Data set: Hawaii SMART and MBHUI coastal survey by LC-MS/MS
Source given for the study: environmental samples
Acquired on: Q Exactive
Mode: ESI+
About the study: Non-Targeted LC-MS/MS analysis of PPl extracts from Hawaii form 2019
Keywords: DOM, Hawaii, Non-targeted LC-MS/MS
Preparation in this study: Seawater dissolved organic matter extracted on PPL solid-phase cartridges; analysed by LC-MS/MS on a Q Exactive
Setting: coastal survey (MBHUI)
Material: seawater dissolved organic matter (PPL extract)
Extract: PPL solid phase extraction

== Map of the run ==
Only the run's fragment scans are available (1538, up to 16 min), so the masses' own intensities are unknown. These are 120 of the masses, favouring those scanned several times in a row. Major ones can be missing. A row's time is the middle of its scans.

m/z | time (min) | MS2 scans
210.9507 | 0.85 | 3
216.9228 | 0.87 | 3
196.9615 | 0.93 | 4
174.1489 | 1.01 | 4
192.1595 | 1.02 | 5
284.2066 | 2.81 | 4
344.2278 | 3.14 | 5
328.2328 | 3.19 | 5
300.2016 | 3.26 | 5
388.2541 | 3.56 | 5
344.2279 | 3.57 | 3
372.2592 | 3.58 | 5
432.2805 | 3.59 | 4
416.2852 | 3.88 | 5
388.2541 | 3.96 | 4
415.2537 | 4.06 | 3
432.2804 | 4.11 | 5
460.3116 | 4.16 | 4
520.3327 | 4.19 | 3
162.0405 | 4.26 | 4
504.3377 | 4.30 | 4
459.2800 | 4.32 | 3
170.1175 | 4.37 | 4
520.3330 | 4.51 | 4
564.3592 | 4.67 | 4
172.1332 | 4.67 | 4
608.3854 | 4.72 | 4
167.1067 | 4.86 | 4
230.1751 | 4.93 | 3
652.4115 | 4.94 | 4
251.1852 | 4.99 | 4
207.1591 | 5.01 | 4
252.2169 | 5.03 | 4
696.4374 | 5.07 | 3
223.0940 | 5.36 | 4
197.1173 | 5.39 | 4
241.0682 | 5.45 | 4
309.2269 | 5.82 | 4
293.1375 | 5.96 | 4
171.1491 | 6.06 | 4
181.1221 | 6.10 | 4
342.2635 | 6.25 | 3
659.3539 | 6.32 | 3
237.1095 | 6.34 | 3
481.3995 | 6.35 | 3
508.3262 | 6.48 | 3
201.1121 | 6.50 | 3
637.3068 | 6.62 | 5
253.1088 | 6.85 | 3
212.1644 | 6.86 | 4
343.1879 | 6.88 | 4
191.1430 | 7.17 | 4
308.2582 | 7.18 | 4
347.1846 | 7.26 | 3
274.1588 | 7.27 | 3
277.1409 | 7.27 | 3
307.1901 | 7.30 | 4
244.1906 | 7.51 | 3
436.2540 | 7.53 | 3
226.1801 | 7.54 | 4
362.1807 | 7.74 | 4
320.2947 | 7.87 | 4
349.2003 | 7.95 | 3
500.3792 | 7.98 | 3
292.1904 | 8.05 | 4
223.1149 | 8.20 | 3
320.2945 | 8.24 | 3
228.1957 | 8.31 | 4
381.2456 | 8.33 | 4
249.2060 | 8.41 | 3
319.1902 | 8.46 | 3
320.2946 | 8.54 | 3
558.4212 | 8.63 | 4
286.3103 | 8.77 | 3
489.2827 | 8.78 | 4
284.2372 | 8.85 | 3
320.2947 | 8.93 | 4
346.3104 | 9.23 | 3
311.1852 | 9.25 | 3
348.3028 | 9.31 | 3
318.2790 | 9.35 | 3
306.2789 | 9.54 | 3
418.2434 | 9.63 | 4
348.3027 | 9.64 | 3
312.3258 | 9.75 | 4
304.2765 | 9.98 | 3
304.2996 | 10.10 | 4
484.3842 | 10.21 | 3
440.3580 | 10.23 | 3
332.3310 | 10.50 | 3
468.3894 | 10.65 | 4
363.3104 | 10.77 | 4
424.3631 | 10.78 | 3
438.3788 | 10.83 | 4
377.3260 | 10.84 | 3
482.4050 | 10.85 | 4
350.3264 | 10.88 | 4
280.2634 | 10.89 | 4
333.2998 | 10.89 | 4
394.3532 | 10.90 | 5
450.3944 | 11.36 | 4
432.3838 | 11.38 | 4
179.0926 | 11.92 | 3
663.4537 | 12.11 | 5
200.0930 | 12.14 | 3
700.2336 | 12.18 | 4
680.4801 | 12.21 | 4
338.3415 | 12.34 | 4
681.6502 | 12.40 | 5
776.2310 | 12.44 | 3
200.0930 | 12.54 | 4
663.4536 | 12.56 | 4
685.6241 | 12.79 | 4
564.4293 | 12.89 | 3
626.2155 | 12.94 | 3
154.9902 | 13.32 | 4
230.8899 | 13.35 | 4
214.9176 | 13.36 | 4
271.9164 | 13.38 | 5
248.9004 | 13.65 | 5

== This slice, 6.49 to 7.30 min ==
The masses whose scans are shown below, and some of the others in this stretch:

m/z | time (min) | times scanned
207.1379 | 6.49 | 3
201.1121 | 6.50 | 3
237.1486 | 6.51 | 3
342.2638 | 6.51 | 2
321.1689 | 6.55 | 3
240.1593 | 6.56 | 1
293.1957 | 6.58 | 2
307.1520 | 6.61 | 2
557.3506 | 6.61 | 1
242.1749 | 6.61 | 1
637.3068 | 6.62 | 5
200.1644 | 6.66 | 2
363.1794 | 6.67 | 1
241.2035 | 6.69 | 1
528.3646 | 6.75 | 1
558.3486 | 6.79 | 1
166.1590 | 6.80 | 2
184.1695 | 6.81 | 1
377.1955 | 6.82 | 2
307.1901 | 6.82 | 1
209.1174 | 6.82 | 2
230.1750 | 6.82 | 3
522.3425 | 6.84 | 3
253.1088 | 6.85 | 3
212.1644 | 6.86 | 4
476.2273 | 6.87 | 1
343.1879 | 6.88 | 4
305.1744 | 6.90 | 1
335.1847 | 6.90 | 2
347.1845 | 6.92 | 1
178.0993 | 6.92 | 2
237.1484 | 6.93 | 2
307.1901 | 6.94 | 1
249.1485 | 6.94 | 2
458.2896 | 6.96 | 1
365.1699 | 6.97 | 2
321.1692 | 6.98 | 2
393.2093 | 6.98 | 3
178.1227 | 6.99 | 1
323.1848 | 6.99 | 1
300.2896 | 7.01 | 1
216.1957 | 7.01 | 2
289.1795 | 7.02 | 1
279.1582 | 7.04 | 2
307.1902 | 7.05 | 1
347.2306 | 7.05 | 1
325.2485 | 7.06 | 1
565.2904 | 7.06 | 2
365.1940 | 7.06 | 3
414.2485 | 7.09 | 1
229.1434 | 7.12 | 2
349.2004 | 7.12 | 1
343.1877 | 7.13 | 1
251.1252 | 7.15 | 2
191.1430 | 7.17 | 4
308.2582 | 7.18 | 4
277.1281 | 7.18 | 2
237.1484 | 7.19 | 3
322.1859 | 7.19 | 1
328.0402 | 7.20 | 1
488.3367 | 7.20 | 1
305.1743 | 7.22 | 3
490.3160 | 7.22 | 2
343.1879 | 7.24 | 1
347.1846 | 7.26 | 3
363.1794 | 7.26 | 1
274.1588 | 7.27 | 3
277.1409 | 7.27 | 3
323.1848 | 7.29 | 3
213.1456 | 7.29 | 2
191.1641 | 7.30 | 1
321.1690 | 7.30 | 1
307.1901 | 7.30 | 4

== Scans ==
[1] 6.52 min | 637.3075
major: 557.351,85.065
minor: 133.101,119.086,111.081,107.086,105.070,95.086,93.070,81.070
By mass alone: 119.086 C9H11+, 107.086 C8H11+, 95.086 C7H11+, 93.070 C7H9+, 85.065 C5H9O+. Tentative formulas, best first: C30H53O10S2+ 0.25.

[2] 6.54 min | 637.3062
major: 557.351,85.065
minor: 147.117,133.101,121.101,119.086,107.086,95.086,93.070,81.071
Neutral losses: SO3 to 557.351. By mass alone: 133.101 C10H13+, 119.086 C9H11+, 107.086 C8H11+, 93.070 C7H9+, 85.065 C5H9O+.

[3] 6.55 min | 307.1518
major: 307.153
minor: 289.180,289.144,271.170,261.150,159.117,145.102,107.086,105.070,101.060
Likely formula C15H24O5 ([M+Na]+, ion C15H24NaO5+). Another ion of the same compound would help confirm this.

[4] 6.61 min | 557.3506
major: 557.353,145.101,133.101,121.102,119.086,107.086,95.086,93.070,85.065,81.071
By mass alone: 119.086 C9H11+, 107.086 C8H11+, 95.086 C7H11+, 85.065 C5H9O+, 81.071 C6H9+. Tentative formulas, best first: C30H53O7S+ 0.20.

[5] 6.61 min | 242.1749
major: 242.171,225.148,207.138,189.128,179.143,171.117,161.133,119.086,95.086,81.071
Peaks explained: 189.128 C13H17O+, 179.143 C12H19O+, 161.133 C12H17+. Composition C13H24NO3+; not identified further.

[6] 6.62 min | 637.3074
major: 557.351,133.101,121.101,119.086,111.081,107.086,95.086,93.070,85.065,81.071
By mass alone: 133.101 C10H13+, 119.086 C9H11+, 107.086 C8H11+, 93.070 C7H9+, 85.065 C5H9O+. Tentative formulas, best first: C30H53O10S2+ 0.62. Top candidate: [M+H]+ of C30H52O10S2.

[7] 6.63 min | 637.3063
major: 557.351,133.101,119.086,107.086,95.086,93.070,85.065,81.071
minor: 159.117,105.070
Neutral losses: SO3 to 557.351. By mass alone: 133.101 C10H13+, 119.086 C9H11+, 107.086 C8H11+, 95.086 C7H11+, 85.065 C5H9O+. Tentative formulas, best first: C30H53O10S2+ 0.13.

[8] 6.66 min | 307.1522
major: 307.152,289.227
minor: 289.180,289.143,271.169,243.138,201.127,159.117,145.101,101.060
Neutral losses: H2O to 289.143, CH2O2 + H2O to 243.138, C6H10O5 to 145.101. By mass alone: 159.117 C12H15+, 101.060 C5H9O2+.

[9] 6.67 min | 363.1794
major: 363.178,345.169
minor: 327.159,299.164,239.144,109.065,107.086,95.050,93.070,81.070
Neutral losses: H2O to 345.169, 2 H2O to 327.159, CH2O2 + H2O to 299.164. By mass alone: 109.065 C7H9O+, 107.086 C8H11+, 95.050 C6H7O+, 93.070 C7H9+, 81.070 C6H9+.

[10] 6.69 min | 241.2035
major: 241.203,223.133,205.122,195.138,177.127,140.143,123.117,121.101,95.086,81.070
By mass alone: 140.143 C9H18N+.

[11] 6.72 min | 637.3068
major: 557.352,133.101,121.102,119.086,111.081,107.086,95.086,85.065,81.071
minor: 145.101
Neutral losses: SO3 to 557.352. Tentative formulas, best first: C30H53O10S2+ 0.59. Top candidate: [M+H]+ of C30H52O10S2. If C30H53O10S2+: fragment formulas: 557.352 C30H53O7S+, 133.101 C10H13+, 107.086 C8H11+, 85.065 C5H9O+.

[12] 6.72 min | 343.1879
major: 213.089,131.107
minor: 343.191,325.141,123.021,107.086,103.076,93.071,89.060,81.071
Tentative composition C14H32O7P+. Another ion of the same compound would help confirm this.

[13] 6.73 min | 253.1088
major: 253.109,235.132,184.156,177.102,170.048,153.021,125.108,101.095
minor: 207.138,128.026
By mass alone: 125.108 C7H13N2+.

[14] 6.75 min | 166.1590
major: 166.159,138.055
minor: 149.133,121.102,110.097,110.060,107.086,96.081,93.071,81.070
Neutral losses: NH3 to 149.133, C2H7N to 121.102, C4H8 to 110.097, C3H9N to 107.086. Composition C11H20N+; not identified further. Possibly formed in the source.

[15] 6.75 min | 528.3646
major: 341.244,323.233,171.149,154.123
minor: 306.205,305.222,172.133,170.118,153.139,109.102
By mass alone: 154.123 C9H16NO+, 153.139 C9H17N2+, 109.102 C8H13+.

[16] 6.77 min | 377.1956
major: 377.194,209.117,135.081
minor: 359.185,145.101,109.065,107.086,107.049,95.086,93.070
Tentatively Bisphenol A bis(2,3-dihydroxypropyl) ether, CC(C)(c1ccc(OCC(O)CO)cc1)c1ccc(OCC(O)CO)cc1 (C21H28O6, [M+H]+). Class: Benzene and substituted derivatives.
Ranked candidates for C21H28O6 [M+H]+:
Bisphenol A bis(2,3-dihydroxypropyl) ether, CC(C)(c1ccc(OCC(O)CO)cc1)c1ccc(OCC(O)CO)cc1: 0.51
CC(C)(c1ccccc1OCC(O)CO)c1ccccc1OCC(O)CO: 0.04
other: 0.45

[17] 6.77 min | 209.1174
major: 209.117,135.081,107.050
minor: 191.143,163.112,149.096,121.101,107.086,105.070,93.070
Composition C12H17O3+; not identified further.

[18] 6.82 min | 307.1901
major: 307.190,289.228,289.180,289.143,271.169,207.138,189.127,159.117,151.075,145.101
Neutral losses: H2O to 289.180, 2 H2O to 271.169. Composition C18H27O4+; not identified further.

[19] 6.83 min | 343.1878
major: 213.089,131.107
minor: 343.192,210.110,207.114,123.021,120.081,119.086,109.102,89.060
Tentative composition C14H32O7P+. Another ion of the same compound would help confirm this.

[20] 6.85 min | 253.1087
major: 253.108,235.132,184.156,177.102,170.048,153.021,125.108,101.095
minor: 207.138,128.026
By mass alone: 125.108 C7H13N2+. Tentative formulas, best first: C14H13N4O+ 0.31.

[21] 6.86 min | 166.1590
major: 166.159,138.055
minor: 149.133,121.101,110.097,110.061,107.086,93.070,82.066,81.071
Neutral losses: NH3 to 149.133, C2H7N to 121.101, C4H8 to 110.097, C3H9N to 107.086. Composition C11H20N+; not identified further. Possibly formed in the source.

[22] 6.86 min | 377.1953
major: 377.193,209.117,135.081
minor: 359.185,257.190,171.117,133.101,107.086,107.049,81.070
Neutral losses: H2O to 359.185. By mass alone: 171.117 C13H15+, 135.081 C9H11O+, 133.101 C10H13+, 107.086 C8H11+, 107.049 C7H7O+.

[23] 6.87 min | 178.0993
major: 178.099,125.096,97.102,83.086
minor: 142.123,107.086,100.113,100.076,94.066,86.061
Neutral losses: HCl to 142.123. Tentatively 8-chlorooctanamide, NC(=O)CCCCCCCCl (C8H16ClNO, [M+H]+).
Ranked candidates for C8H16ClNO [M+H]+:
8-chlorooctanamide, NC(=O)CCCCCCCCl: 0.64
other: 0.36

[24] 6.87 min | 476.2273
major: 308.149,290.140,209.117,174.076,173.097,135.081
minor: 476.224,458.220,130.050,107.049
Assigned ions: 209.117 C12H17O3+, 174.076 C7H12NO4+, 135.081 C9H11O+. Tentative composition C25H34NO8+.

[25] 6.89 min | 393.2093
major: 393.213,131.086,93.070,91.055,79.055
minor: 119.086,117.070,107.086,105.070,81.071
By mass alone: 131.086 C10H11+, 119.086 C9H11+, 93.070 C7H9+, 91.055 C7H7+, 79.055 C6H7+. Commonly read as 91.055 (benzyl or tropylium), though other structures fit. Tentative formulas, best first: C22H33O4S+ 0.76; C16H34NaO9+ 0.16. Top candidate: [M+H]+ of C22H32O4S.

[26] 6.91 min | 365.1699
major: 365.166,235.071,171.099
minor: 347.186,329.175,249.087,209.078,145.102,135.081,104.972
Fragments: 235.071 C7H17NaO5P+, 171.099 C7H16NaO3+. Likely formula C14H31O7P ([M+Na]+, ion C14H31NaO7P+).

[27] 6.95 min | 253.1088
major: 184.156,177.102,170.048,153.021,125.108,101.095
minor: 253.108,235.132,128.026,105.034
By mass alone: 125.108 C7H13N2+. Tentative formulas, best first: C14H13N4O+ 0.25.

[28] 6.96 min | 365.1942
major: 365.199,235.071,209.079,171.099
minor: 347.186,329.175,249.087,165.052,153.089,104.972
Composition C20H29O6+; not identified further. A better scan would help confirm this. Much of the strong signal is not assigned to this ion.

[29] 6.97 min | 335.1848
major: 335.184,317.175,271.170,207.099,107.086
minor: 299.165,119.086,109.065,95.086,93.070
Neutral losses: H2O to 317.175, 2 H2O to 299.165, CH2O2 + H2O to 271.170. By mass alone: 119.086 C9H11+, 109.065 C7H9O+, 107.086 C8H11+, 95.086 C7H11+, 93.070 C7H9+.

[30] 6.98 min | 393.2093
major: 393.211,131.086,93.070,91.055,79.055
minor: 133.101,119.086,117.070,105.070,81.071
By mass alone: 131.086 C10H11+, 119.086 C9H11+, 93.070 C7H9+, 91.055 C7H7+, 79.055 C6H7+. Commonly read as 91.055 (benzyl or tropylium), though other structures fit. Tentative formulas, best first: C22H33O4S+ 0.28; C16H34NaO9+ 0.10.

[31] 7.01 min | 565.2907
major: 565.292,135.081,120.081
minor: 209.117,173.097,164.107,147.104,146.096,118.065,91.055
By mass alone: 146.096 C10H12N+, 135.081 C9H11O+, 120.081 C8H10N+, 118.065 C8H8N+, 91.055 C7H7+. Commonly read as 120.081 (phenylalanine immonium), though other structures fit. Tentative formulas, best first: C32H41N2O7+ 0.47.

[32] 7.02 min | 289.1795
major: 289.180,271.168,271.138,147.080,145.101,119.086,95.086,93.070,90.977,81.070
Assigned ions: 147.080 C10H11O+, 145.101 C11H13+, 119.086 C9H11+, 95.086 C7H11+, 93.070 C7H9+, 81.070 C6H9+. Composition C18H25O3+; not identified further.

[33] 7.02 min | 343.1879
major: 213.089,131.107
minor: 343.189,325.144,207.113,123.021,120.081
By mass alone: 131.107 C7H15O2+. Tentative formulas, best first: C14H32O7P+ 0.66; C19H28NaO4+ 0.19. Top candidate: [M+H]+ of C14H31O7P.

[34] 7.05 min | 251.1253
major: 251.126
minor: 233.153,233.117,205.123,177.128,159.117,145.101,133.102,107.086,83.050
Likely formula C12H20O4 ([M+Na]+, ion C12H20NaO4+).

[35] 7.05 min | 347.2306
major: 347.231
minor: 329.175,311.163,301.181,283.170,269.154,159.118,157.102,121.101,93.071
By mass alone: 121.101 C9H13+, 93.071 C7H9+.

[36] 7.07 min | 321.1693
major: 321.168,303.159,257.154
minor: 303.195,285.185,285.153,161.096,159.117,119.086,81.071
Neutral losses: H2O to 303.159, CH2O2 + H2O to 257.154, C6H10O5 to 159.117. By mass alone: 159.117 C12H15+, 119.086 C9H11+, 81.071 C6H9+.

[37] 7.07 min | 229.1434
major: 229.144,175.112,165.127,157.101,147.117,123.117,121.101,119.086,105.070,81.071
Elutes with scan 34, and the two masses fit one molecule, C12H20O4, as [M+Na]+ there and [M+H]+ here. Fragment formulas: 165.127 C11H17O+, 147.117 C11H15+, 81.071 C6H9+. [M+H]+ of C12H20O4. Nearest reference: FA 12:2;O2; the fit is partial.

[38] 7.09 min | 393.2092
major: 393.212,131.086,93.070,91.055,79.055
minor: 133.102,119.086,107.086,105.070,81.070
By mass alone: 131.086 C10H11+, 119.086 C9H11+, 93.070 C7H9+, 91.055 C7H7+, 79.055 C6H7+. Commonly read as 91.055 (benzyl or tropylium), though other structures fit.

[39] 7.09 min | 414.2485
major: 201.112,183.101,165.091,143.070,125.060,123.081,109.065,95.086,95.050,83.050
Likely formula C21H35NO7 ([M+H]+, ion C21H36NO7+).

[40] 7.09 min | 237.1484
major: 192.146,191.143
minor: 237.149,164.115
Neutral losses: CH2O2 to 191.143. Likely formula C14H20O3 ([M+H]+, ion C14H21O3+). Much of the strong signal is not assigned to this ion.

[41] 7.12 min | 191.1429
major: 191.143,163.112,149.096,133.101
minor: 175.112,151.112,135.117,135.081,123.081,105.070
Composition C13H19O+; not identified further.

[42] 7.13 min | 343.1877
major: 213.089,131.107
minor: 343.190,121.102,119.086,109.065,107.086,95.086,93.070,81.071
Tentative composition C17H23N6O2+. The call may need more than this one scan.
Ranked candidates for C17H22N6O2 [M+H]+:
NC(N)=NCCCC1NC(=O)C(Cc2c[nH]c3ccccc23)NC1=O: 0.18
other: 0.82

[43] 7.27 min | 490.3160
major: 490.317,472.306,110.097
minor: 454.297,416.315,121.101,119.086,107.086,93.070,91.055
Composition C28H44NO6+; not identified further.

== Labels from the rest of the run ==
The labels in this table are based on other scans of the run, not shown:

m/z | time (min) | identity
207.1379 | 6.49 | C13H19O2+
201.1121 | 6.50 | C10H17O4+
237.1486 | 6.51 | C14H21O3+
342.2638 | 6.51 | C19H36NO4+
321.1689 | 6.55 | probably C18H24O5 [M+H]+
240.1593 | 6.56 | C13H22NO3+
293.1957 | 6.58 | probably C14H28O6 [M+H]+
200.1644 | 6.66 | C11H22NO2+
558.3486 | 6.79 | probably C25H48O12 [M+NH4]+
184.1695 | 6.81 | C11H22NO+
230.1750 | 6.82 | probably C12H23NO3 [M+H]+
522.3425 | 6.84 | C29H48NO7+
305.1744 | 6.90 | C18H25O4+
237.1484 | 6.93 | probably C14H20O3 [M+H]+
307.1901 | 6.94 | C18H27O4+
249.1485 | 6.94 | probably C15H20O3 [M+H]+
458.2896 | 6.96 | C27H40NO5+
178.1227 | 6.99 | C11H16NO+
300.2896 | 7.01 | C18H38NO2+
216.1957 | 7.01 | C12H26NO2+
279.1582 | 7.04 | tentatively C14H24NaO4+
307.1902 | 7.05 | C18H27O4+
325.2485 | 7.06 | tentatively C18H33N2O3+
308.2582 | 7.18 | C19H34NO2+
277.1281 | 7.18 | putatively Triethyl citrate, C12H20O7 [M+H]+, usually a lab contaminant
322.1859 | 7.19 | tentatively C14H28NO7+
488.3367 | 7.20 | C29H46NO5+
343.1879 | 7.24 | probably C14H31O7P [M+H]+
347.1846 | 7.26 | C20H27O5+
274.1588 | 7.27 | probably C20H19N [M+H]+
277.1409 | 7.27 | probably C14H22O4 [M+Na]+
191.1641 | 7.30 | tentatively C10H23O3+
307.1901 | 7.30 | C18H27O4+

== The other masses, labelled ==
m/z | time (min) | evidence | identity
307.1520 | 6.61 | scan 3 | probably C15H24O5 [M+Na]+
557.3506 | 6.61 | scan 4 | unassigned
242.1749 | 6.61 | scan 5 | C13H24NO3+
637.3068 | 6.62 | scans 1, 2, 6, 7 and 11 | unassigned
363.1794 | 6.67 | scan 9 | unassigned
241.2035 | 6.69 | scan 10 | unassigned
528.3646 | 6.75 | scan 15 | unassigned
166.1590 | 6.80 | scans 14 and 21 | C11H20N+
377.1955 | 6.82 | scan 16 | tentatively Bisphenol A bis(2,3-dihydroxypropyl) ether, C21H28O6 [M+H]+, usually a lab contaminant
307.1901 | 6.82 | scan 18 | C18H27O4+
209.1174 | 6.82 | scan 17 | C12H17O3+
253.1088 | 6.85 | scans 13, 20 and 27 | unassigned
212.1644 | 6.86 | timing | probably [M+H-H2O]+ of the molecule that gives 230.1750 (C12H23NO3)
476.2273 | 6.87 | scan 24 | tentatively C25H34NO8+
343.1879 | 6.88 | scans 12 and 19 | tentatively C14H32O7P+
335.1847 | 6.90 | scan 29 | unassigned
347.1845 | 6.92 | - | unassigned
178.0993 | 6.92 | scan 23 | tentatively 8-chlorooctanamide, C8H16ClNO [M+H]+
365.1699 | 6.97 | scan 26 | probably C14H31O7P [M+Na]+
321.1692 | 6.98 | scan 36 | unassigned
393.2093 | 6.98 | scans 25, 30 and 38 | unassigned
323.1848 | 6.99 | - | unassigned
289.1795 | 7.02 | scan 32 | C18H25O3+
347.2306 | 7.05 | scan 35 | unassigned
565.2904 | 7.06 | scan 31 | unassigned
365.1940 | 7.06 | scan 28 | probably C20H29O6+ (the spectrum may be mixed)
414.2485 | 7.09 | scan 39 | probably C21H35NO7 [M+H]+
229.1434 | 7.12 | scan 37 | tentatively FA 12:2;O2 or an isomer, C12H20O4 [M+H]+
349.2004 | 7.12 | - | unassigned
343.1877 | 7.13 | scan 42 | tentatively C17H23N6O2+
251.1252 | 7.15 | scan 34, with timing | probably [M+Na]+ of the molecule that gives 229.1434 (tentatively FA 12:2;O2 or an isomer)
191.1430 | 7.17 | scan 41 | C13H19O+
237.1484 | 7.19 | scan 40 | probably C14H20O3 [M+H]+ (the spectrum may be mixed)
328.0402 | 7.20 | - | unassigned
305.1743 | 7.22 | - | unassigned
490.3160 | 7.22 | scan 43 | C28H44NO6+
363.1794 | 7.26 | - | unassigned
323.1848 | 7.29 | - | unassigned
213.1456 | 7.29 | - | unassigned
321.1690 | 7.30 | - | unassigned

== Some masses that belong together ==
- At 6.82 min, 2 masses probably come from one molecule, C12H23NO3: 230.1750 [M+H]+ and 212.1644 [M+H-H2O]+.
- At 7.12 min, 2 masses probably come from one molecule, tentatively FA 12:2;O2 or an isomer (C12H20O4): 229.1434 [M+H]+ and 251.1252 [M+Na]+.